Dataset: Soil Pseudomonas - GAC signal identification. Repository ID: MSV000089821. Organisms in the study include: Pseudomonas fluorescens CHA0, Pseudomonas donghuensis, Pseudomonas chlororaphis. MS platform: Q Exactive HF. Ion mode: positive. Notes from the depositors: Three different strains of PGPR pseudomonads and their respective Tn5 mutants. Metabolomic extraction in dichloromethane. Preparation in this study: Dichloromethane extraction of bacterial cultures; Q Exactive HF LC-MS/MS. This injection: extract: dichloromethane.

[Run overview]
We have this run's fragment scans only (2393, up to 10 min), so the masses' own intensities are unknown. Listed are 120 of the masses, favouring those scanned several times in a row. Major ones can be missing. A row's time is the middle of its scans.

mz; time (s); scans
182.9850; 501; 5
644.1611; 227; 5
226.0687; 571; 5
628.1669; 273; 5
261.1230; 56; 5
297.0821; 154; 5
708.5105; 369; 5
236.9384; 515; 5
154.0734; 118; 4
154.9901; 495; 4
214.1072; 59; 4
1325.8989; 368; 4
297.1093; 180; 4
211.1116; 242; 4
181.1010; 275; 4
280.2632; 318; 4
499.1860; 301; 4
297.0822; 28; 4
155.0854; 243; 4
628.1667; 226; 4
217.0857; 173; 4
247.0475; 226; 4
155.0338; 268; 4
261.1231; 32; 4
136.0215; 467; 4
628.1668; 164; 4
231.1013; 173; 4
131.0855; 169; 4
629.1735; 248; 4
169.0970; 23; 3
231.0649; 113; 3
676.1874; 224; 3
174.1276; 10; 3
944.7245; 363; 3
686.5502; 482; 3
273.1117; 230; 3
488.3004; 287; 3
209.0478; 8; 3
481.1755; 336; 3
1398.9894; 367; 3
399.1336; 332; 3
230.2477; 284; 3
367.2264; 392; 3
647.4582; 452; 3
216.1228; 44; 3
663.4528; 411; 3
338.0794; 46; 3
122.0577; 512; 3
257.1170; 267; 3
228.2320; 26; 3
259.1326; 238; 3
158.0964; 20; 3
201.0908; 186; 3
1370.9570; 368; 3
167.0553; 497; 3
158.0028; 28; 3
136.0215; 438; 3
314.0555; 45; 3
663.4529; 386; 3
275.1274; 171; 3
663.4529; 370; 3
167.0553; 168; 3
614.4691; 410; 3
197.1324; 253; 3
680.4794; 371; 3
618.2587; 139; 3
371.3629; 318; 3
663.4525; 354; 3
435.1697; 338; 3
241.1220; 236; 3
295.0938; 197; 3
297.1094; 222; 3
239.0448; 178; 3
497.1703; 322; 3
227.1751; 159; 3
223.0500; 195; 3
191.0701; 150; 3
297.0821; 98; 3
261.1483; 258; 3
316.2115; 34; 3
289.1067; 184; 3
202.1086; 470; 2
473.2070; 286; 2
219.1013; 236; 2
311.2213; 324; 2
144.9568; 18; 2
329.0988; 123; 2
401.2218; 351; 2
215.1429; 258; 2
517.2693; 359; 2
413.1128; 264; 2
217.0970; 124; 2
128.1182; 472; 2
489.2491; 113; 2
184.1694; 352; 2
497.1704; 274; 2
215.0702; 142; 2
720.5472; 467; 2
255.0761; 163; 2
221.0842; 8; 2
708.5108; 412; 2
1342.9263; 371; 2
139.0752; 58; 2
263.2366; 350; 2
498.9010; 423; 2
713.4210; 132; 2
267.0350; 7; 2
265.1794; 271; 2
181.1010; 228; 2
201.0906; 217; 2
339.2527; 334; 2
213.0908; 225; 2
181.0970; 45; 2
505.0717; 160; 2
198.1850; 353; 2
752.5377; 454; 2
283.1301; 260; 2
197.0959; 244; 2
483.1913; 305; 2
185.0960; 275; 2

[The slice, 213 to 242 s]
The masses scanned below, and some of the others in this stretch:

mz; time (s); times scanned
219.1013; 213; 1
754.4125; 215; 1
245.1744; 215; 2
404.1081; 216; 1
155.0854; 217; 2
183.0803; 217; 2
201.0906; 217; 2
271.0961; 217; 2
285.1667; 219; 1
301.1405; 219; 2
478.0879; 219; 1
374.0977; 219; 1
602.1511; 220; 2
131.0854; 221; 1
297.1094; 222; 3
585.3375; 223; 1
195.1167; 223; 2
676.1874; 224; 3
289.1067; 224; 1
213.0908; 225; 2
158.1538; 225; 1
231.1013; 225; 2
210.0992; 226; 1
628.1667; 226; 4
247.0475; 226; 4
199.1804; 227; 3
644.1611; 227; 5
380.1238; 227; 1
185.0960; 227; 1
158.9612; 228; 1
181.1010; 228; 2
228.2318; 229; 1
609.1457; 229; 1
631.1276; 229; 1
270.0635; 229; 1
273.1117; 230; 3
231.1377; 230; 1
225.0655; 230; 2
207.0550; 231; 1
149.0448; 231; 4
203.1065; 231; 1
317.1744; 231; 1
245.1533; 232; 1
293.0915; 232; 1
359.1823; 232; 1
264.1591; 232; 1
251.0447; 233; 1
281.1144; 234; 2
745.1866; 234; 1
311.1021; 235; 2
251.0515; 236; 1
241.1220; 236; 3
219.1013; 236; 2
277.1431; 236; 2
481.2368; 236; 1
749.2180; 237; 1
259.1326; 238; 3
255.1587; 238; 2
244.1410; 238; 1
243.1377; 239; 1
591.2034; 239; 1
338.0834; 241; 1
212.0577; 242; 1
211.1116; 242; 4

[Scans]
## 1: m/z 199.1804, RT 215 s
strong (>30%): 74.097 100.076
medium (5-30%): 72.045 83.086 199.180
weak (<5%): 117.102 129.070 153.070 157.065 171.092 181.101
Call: C11H23N2O+; most likely C11H22N2O as [M+H]+. No structure assigned. Confidence 0.95. Likely class: Organic carbonic acids and derivatives.
Structure candidates for C11H22N2O [M+H]+, most likely first:
- 3-cyclohexyl-1,1-diethylurea, CCN(CC)C(=O)NC1CCCCC1 (0.20)
- not listed (0.80)
Peak assignments:
- m/z 72.045 C3H6NO+
- m/z 74.097 C4H12N+
- m/z 83.086 C6H11+
- m/z 100.076 C5H10NO+
- m/z 199.180 C11H23N2O+ precursor

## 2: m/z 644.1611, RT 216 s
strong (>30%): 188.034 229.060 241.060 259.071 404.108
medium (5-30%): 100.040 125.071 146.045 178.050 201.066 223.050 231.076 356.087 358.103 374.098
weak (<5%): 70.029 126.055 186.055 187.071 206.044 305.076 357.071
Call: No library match. No confident formula. Low-mass fragments fit 146.045 C5H8NO4+, 125.071 C6H9N2O+, 100.040 C4H6NO2+.

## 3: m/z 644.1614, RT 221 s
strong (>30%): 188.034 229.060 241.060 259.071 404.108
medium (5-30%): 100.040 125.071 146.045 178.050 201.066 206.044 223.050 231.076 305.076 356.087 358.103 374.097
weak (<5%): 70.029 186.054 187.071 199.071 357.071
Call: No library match. No confident formula. Low-mass fragments fit 146.045 C5H8NO4+, 125.071 C6H9N2O+, 100.040 C4H6NO2+.

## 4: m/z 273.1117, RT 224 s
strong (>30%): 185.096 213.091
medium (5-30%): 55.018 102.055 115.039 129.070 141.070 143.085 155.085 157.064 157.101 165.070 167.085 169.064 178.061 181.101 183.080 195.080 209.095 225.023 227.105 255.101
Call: The ion is C16H17O4+. Confidence 1.00.
Peak assignments:
- m/z 55.018 C3H3O+
- m/z 115.039 C5H7O3+
- m/z 129.070 C10H9+
- m/z 141.070 C11H9+
- m/z 143.085 C11H11+
- m/z 155.085 C12H11+
- m/z 157.064 C11H9O+
- m/z 157.101 C12H13+
- m/z 165.070 C13H9+
- m/z 167.085 C13H11+
- m/z 181.101 C14H13+
- m/z 183.080 C13H11O+
- m/z 185.096 C13H13O+
- m/z 195.080 C14H11O+
- m/z 213.091 C14H13O2+
- m/z 255.101 C16H15O3+

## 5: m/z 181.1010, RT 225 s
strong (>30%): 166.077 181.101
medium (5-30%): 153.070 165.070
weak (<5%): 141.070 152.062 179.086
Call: The ion is C14H13+. Confidence 1.00.
Peak assignments:
- m/z 141.070 C11H9+
- m/z 153.070 C12H9+
- m/z 165.070 C13H9+
- m/z 166.077 C13H10+•
- m/z 181.101 C14H13+ precursor

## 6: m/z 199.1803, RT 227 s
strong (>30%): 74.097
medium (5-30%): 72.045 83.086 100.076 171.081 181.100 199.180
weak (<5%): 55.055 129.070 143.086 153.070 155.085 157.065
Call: C11H23N2O+; most likely C11H22N2O as [M+H]+. No structure assigned. Confidence 0.93.
Structure candidates for C11H22N2O [M+H]+, most likely first:
- 3-cyclohexyl-1,1-diethylurea, CCN(CC)C(=O)NC1CCCCC1 (0.20)
- not listed (0.80)
Peak assignments:
- m/z 72.045 C3H6NO+
- m/z 74.097 C4H12N+
- m/z 83.086 C6H11+
- m/z 100.076 C5H10NO+
- m/z 199.180 C11H23N2O+ precursor

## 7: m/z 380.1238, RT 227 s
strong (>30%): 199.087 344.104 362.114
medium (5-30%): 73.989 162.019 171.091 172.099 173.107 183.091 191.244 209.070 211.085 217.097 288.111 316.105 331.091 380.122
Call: C20H18N3O5+; most likely C20H17N3O5 as [M+H]+. No structure assigned. Confidence 0.83.
Peak assignments:
- m/z 171.091 C11H11N2+
- m/z 173.107 C11H13N2+
- m/z 183.091 C12H11N2+
- m/z 199.087 C12H11N2O+
- m/z 217.097 C12H13N2O2+
- m/z 316.105 C16H16N2O5+•
- m/z 344.104 C20H14N3O3+
- m/z 362.114 C20H16N3O4+
- m/z 380.122 C20H18N3O5+ precursor

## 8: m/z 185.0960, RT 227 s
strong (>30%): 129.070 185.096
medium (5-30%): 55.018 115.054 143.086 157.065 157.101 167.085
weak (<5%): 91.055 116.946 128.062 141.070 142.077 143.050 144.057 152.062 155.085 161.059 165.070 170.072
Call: The ion is C13H13O+. Confidence 1.00.
Peak assignments:
- m/z 55.018 C3H3O+
- m/z 91.055 C7H7+
- m/z 115.054 C9H7+
- m/z 129.070 C10H9+
- m/z 141.070 C11H9+
- m/z 142.077 C11H10+•
- m/z 143.050 C10H7O+
- m/z 143.086 C11H11+
- m/z 157.065 C11H9O+
- m/z 157.101 C12H13+
- m/z 167.085 C13H11+
- m/z 185.096 C13H13O+ precursor

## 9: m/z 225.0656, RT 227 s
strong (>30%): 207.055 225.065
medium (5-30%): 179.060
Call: Likely phenazine-1-carboxylic acid, O=C(O)c1cccc2nc3ccccc3nc12 (C13H8N2O2, [M+H]+). Confidence 0.90.
Structure candidates for C13H8N2O2 [M+H]+, most likely first:
- phenazine-1-carboxylic acid, O=C(O)c1cccc2nc3ccccc3nc12 (0.90)
- not listed (0.10)
Peak assignments:
- m/z 179.060 C12H7N2+
- m/z 207.055 C13H7N2O+
- m/z 225.065 C13H9N2O2+ precursor

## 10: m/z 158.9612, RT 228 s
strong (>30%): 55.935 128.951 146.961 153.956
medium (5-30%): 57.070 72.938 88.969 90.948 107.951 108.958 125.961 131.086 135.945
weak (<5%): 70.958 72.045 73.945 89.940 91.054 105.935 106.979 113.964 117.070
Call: Likely inorganic or metal-containing ion. Confidence 0.80.

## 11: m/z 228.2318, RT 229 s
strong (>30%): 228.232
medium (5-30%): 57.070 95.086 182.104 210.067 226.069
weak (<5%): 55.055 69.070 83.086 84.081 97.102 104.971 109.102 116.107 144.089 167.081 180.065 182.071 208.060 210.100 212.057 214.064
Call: The ion is C14H30NO+. This scan alone may not settle the call.

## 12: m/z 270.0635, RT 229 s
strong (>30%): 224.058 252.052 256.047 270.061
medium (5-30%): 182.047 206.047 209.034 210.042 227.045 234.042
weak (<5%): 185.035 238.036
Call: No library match. No confident formula. Mass differences fit H2O to 252.052, 2 H2O to 234.042, CH2O2 to 224.058, C2H4O2 to 210.042.

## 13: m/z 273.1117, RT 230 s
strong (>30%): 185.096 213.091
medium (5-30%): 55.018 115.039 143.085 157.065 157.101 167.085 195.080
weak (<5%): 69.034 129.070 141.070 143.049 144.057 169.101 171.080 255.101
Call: The ion is C16H17O4+. Confidence 1.00.
Peak assignments:
- m/z 55.018 C3H3O+
- m/z 115.039 C5H7O3+
- m/z 129.070 C10H9+
- m/z 143.049 C10H7O+
- m/z 143.085 C11H11+
- m/z 157.065 C11H9O+
- m/z 157.101 C12H13+
- m/z 167.085 C13H11+
- m/z 185.096 C13H13O+
- m/z 195.080 C14H11O+
- m/z 213.091 C14H13O2+

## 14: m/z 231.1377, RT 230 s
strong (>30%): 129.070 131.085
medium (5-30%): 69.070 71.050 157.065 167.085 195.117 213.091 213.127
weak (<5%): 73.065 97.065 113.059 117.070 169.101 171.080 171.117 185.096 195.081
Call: The ion is C15H19O2+. Confidence 0.99.
Peak assignments:
- m/z 69.070 C5H9+
- m/z 71.050 C4H7O+
- m/z 73.065 C4H9O+
- m/z 97.065 C6H9O+
- m/z 117.070 C9H9+
- m/z 129.070 C10H9+
- m/z 131.085 C10H11+
- m/z 157.065 C11H9O+
- m/z 167.085 C13H11+
- m/z 169.101 C13H13+
- m/z 185.096 C13H13O+
- m/z 195.117 C15H15+

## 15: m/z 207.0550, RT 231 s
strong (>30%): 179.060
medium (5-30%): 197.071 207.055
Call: Best structure, with high confidence: phenazine-1-carboxylic acid, O=C(O)c1cccc2nc3ccccc3nc12 (C13H8N2O2, [M+H-H2O]+). Confidence 0.96.
Structure candidates for C13H8N2O2 [M+H-H2O]+, most likely first:
- phenazine-1-carboxylic acid, O=C(O)c1cccc2nc3ccccc3nc12 (0.96)
- not listed (0.04)
Peak assignments:
- m/z 179.060 C12H7N2+
- m/z 207.055 C13H7N2O+ precursor

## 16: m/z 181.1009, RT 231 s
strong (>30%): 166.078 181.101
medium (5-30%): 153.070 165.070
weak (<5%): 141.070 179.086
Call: The ion is C14H13+. Confidence 1.00.
Peak assignments:
- m/z 141.070 C11H9+
- m/z 153.070 C12H9+
- m/z 165.070 C13H9+
- m/z 166.078 C13H10+•
- m/z 181.101 C14H13+ precursor

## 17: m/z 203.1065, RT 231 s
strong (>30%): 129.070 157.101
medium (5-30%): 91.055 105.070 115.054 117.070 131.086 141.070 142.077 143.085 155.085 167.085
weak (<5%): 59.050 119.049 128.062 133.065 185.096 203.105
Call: The ion is C13H15O2+. Confidence 1.00.
Peak assignments:
- m/z 91.055 C7H7+
- m/z 105.070 C8H9+
- m/z 115.054 C9H7+
- m/z 117.070 C9H9+
- m/z 129.070 C10H9+
- m/z 131.086 C10H11+
- m/z 133.065 C9H9O+
- m/z 141.070 C11H9+
- m/z 142.077 C11H10+•
- m/z 143.085 C11H11+
- m/z 155.085 C12H11+
- m/z 157.101 C12H13+
- m/z 167.085 C13H11+
- m/z 203.105 C13H15O2+ precursor

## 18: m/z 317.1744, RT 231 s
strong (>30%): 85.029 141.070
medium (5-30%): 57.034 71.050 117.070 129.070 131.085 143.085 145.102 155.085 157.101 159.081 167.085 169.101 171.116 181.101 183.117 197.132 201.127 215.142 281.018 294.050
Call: The ion is C19H25O4+. Confidence 0.98.
Peak assignments:
- m/z 57.034 C3H5O+
- m/z 71.050 C4H7O+
- m/z 85.029 C4H5O2+
- m/z 117.070 C9H9+
- m/z 129.070 C10H9+
- m/z 131.085 C10H11+
- m/z 141.070 C11H9+
- m/z 143.085 C11H11+
- m/z 145.102 C11H13+
- m/z 155.085 C12H11+
- m/z 157.101 C12H13+
- m/z 159.081 C11H11O+
- m/z 167.085 C13H11+
- m/z 169.101 C13H13+
- m/z 171.116 C13H15+
- m/z 181.101 C14H13+
- m/z 183.117 C14H15+
- m/z 197.132 C15H17+
- m/z 201.127 C14H17O+

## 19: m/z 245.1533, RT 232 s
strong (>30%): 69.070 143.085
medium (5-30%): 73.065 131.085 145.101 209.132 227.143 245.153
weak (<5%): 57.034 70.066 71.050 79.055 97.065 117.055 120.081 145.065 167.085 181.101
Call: The ion is C16H21O2+. Confidence 0.99.
Peak assignments:
- m/z 69.070 C5H9+
- m/z 73.065 C4H9O+
- m/z 97.065 C6H9O+
- m/z 131.085 C10H11+
- m/z 143.085 C11H11+
- m/z 145.101 C11H13+
- m/z 209.132 C16H17+
- m/z 227.143 C16H19O+
- m/z 245.153 C16H21O2+ precursor

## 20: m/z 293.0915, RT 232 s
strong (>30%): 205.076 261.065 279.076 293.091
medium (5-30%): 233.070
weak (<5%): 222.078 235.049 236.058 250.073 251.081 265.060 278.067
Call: C17H13N2O3+; most likely C17H12N2O3 as [M+H]+. No structure assigned. Confidence 0.99.
Peak assignments:
- m/z 205.076 C14H9N2+
- m/z 233.070 C15H9N2O+
- m/z 261.065 C16H9N2O2+
- m/z 279.076 C16H11N2O3+
- m/z 293.091 C17H13N2O3+ precursor

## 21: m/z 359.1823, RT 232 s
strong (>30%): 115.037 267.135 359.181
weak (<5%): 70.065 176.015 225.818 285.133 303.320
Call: Best ion formula, uncertain: C19H28NaO5+. This scan alone may not settle the call. Confidence 0.70.
Peak assignments:
- m/z 115.037 C3H8NaO3+
- m/z 267.135 C16H20NaO2+
- m/z 359.181 C19H28NaO5+ precursor

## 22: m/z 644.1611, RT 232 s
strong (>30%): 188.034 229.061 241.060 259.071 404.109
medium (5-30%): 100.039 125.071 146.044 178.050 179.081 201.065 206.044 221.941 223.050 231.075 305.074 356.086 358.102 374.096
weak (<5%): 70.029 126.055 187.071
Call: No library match. No confident formula. Low-mass fragments fit 125.071 C6H9N2O+, 100.039 C4H6NO2+.

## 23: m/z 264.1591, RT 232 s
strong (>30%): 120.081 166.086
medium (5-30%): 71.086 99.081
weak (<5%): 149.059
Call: C15H22NO3+; most likely C15H21NO3 as [M+H]+. No structure assigned. Confidence 0.98.
Structure candidates for C15H21NO3 [M+H]+, most likely first:
- Phe-C6:0, CCCCCC(=O)NC(Cc1ccccc1)C(=O)O (0.10)
- 2-(4-methylpentanoylamino)-3-phenylpropanoic acid, CC(C)CCC(=O)NC(Cc1ccccc1)C(=O)O (0.07)
- not listed (0.83)
Peak assignments:
- m/z 71.086 C5H11+
- m/z 99.081 C6H11O+
- m/z 120.081 C8H10N+
- m/z 166.086 C9H12NO2+

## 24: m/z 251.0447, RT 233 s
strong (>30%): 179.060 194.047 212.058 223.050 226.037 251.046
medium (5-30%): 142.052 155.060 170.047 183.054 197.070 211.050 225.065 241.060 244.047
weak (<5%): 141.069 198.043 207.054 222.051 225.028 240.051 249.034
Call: [M+H-H2O]+ of C14H8N2O4; best candidate, uncertain: Phenazine-1,6-dicarboxylic acid, O=C(O)c1cccc2nc3c(C(=O)O)cccc3nc12. Confidence 0.52.
Structure candidates for C14H8N2O4 [M+H-H2O]+, most likely first:
- Phenazine-1,6-dicarboxylic acid, O=C(O)c1cccc2nc3c(C(=O)O)cccc3nc12 (0.52)
- not listed (0.48)
Peak assignments:
- m/z 179.060 C12H7N2+
- m/z 223.050 C13H7N2O2+
- m/z 251.046 C14H7N2O3+ precursor

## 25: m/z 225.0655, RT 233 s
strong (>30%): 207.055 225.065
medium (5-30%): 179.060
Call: Likely phenazine-1-carboxylic acid, O=C(O)c1cccc2nc3ccccc3nc12 (C13H8N2O2, [M+H]+). Confidence 0.90.
Structure candidates for C13H8N2O2 [M+H]+, most likely first:
- phenazine-1-carboxylic acid, O=C(O)c1cccc2nc3ccccc3nc12 (0.90)
- not listed (0.10)
Peak assignments:
- m/z 179.060 C12H7N2+
- m/z 207.055 C13H7N2O+
- m/z 225.065 C13H9N2O2+ precursor

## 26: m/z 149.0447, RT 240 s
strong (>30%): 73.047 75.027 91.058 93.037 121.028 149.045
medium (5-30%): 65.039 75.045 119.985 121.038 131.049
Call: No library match. No confident formula. Mass differences fit C2H2O3 to 75.045.

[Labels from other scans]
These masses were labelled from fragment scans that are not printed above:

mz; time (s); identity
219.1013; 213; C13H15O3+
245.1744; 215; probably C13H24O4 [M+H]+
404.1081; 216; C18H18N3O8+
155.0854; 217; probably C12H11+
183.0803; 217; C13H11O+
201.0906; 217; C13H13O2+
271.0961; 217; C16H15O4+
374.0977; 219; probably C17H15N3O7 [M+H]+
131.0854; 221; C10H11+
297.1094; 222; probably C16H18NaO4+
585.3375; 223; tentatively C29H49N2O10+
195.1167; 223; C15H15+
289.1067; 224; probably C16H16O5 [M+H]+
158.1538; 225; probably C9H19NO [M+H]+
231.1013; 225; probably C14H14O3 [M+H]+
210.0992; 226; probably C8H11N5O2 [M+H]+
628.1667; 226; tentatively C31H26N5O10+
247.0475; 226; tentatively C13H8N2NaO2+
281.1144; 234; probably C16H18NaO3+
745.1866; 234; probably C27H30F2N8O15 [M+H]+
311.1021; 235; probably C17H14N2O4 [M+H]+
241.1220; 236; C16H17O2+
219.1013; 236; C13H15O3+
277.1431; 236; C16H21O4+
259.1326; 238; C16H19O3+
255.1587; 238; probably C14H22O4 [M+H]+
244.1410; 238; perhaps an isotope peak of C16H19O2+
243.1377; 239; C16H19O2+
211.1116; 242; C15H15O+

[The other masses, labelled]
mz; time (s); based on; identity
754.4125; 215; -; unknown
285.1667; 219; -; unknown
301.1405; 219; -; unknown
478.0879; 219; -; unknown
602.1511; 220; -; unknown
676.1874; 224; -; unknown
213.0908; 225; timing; probably [M+H-H2O]+ of the molecule that gives 231.1013 (C14H14O3)
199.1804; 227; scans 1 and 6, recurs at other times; probably C11H22N2O [M+H]+ (perhaps background, or a peak's tail)
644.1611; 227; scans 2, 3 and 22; unknown
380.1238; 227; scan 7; probably C20H17N3O5 [M+H]+
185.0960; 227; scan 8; C13H13O+
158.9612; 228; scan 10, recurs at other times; probably an inorganic or metal-containing ion (perhaps background, or a peak's tail)
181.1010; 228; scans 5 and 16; C14H13+
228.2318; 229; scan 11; probably C14H30NO+
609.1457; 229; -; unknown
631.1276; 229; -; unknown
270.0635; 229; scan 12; unknown
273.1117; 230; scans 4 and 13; C16H17O4+
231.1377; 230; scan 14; C15H19O2+
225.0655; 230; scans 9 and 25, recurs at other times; likely phenazine-1-carboxylic acid, C13H8N2O2 [M+H]+ (perhaps background, or a peak's tail)
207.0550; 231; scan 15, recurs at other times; phenazine-1-carboxylic acid, C13H8N2O2 [M+H-H2O]+ (perhaps background, or a peak's tail)
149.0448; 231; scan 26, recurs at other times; unknown (perhaps background, or a peak's tail)
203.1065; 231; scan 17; C13H15O2+
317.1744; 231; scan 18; C19H25O4+
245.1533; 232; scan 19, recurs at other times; C16H21O2+ (perhaps background, or a peak's tail)
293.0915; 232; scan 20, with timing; probably [M+H-H2O]+ of the molecule that gives 311.1021 (C17H14N2O4)
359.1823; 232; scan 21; tentatively C19H28NaO5+
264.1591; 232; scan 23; probably C15H21NO3 [M+H]+
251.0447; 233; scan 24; tentatively Phenazine-1,6-dicarboxylic acid, C14H8N2O4 [M+H-H2O]+
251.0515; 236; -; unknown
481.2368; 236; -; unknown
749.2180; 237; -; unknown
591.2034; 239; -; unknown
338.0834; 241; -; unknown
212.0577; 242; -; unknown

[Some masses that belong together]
- At 225 s, 2 masses probably come from one molecule, C14H14O3: 231.1013 [M+H]+ and 213.0908 [M+H-H2O]+.
- At 235 s, 2 masses probably come from one molecule, C17H14N2O4: 311.1021 [M+H]+ and 293.0915 [M+H-H2O]+.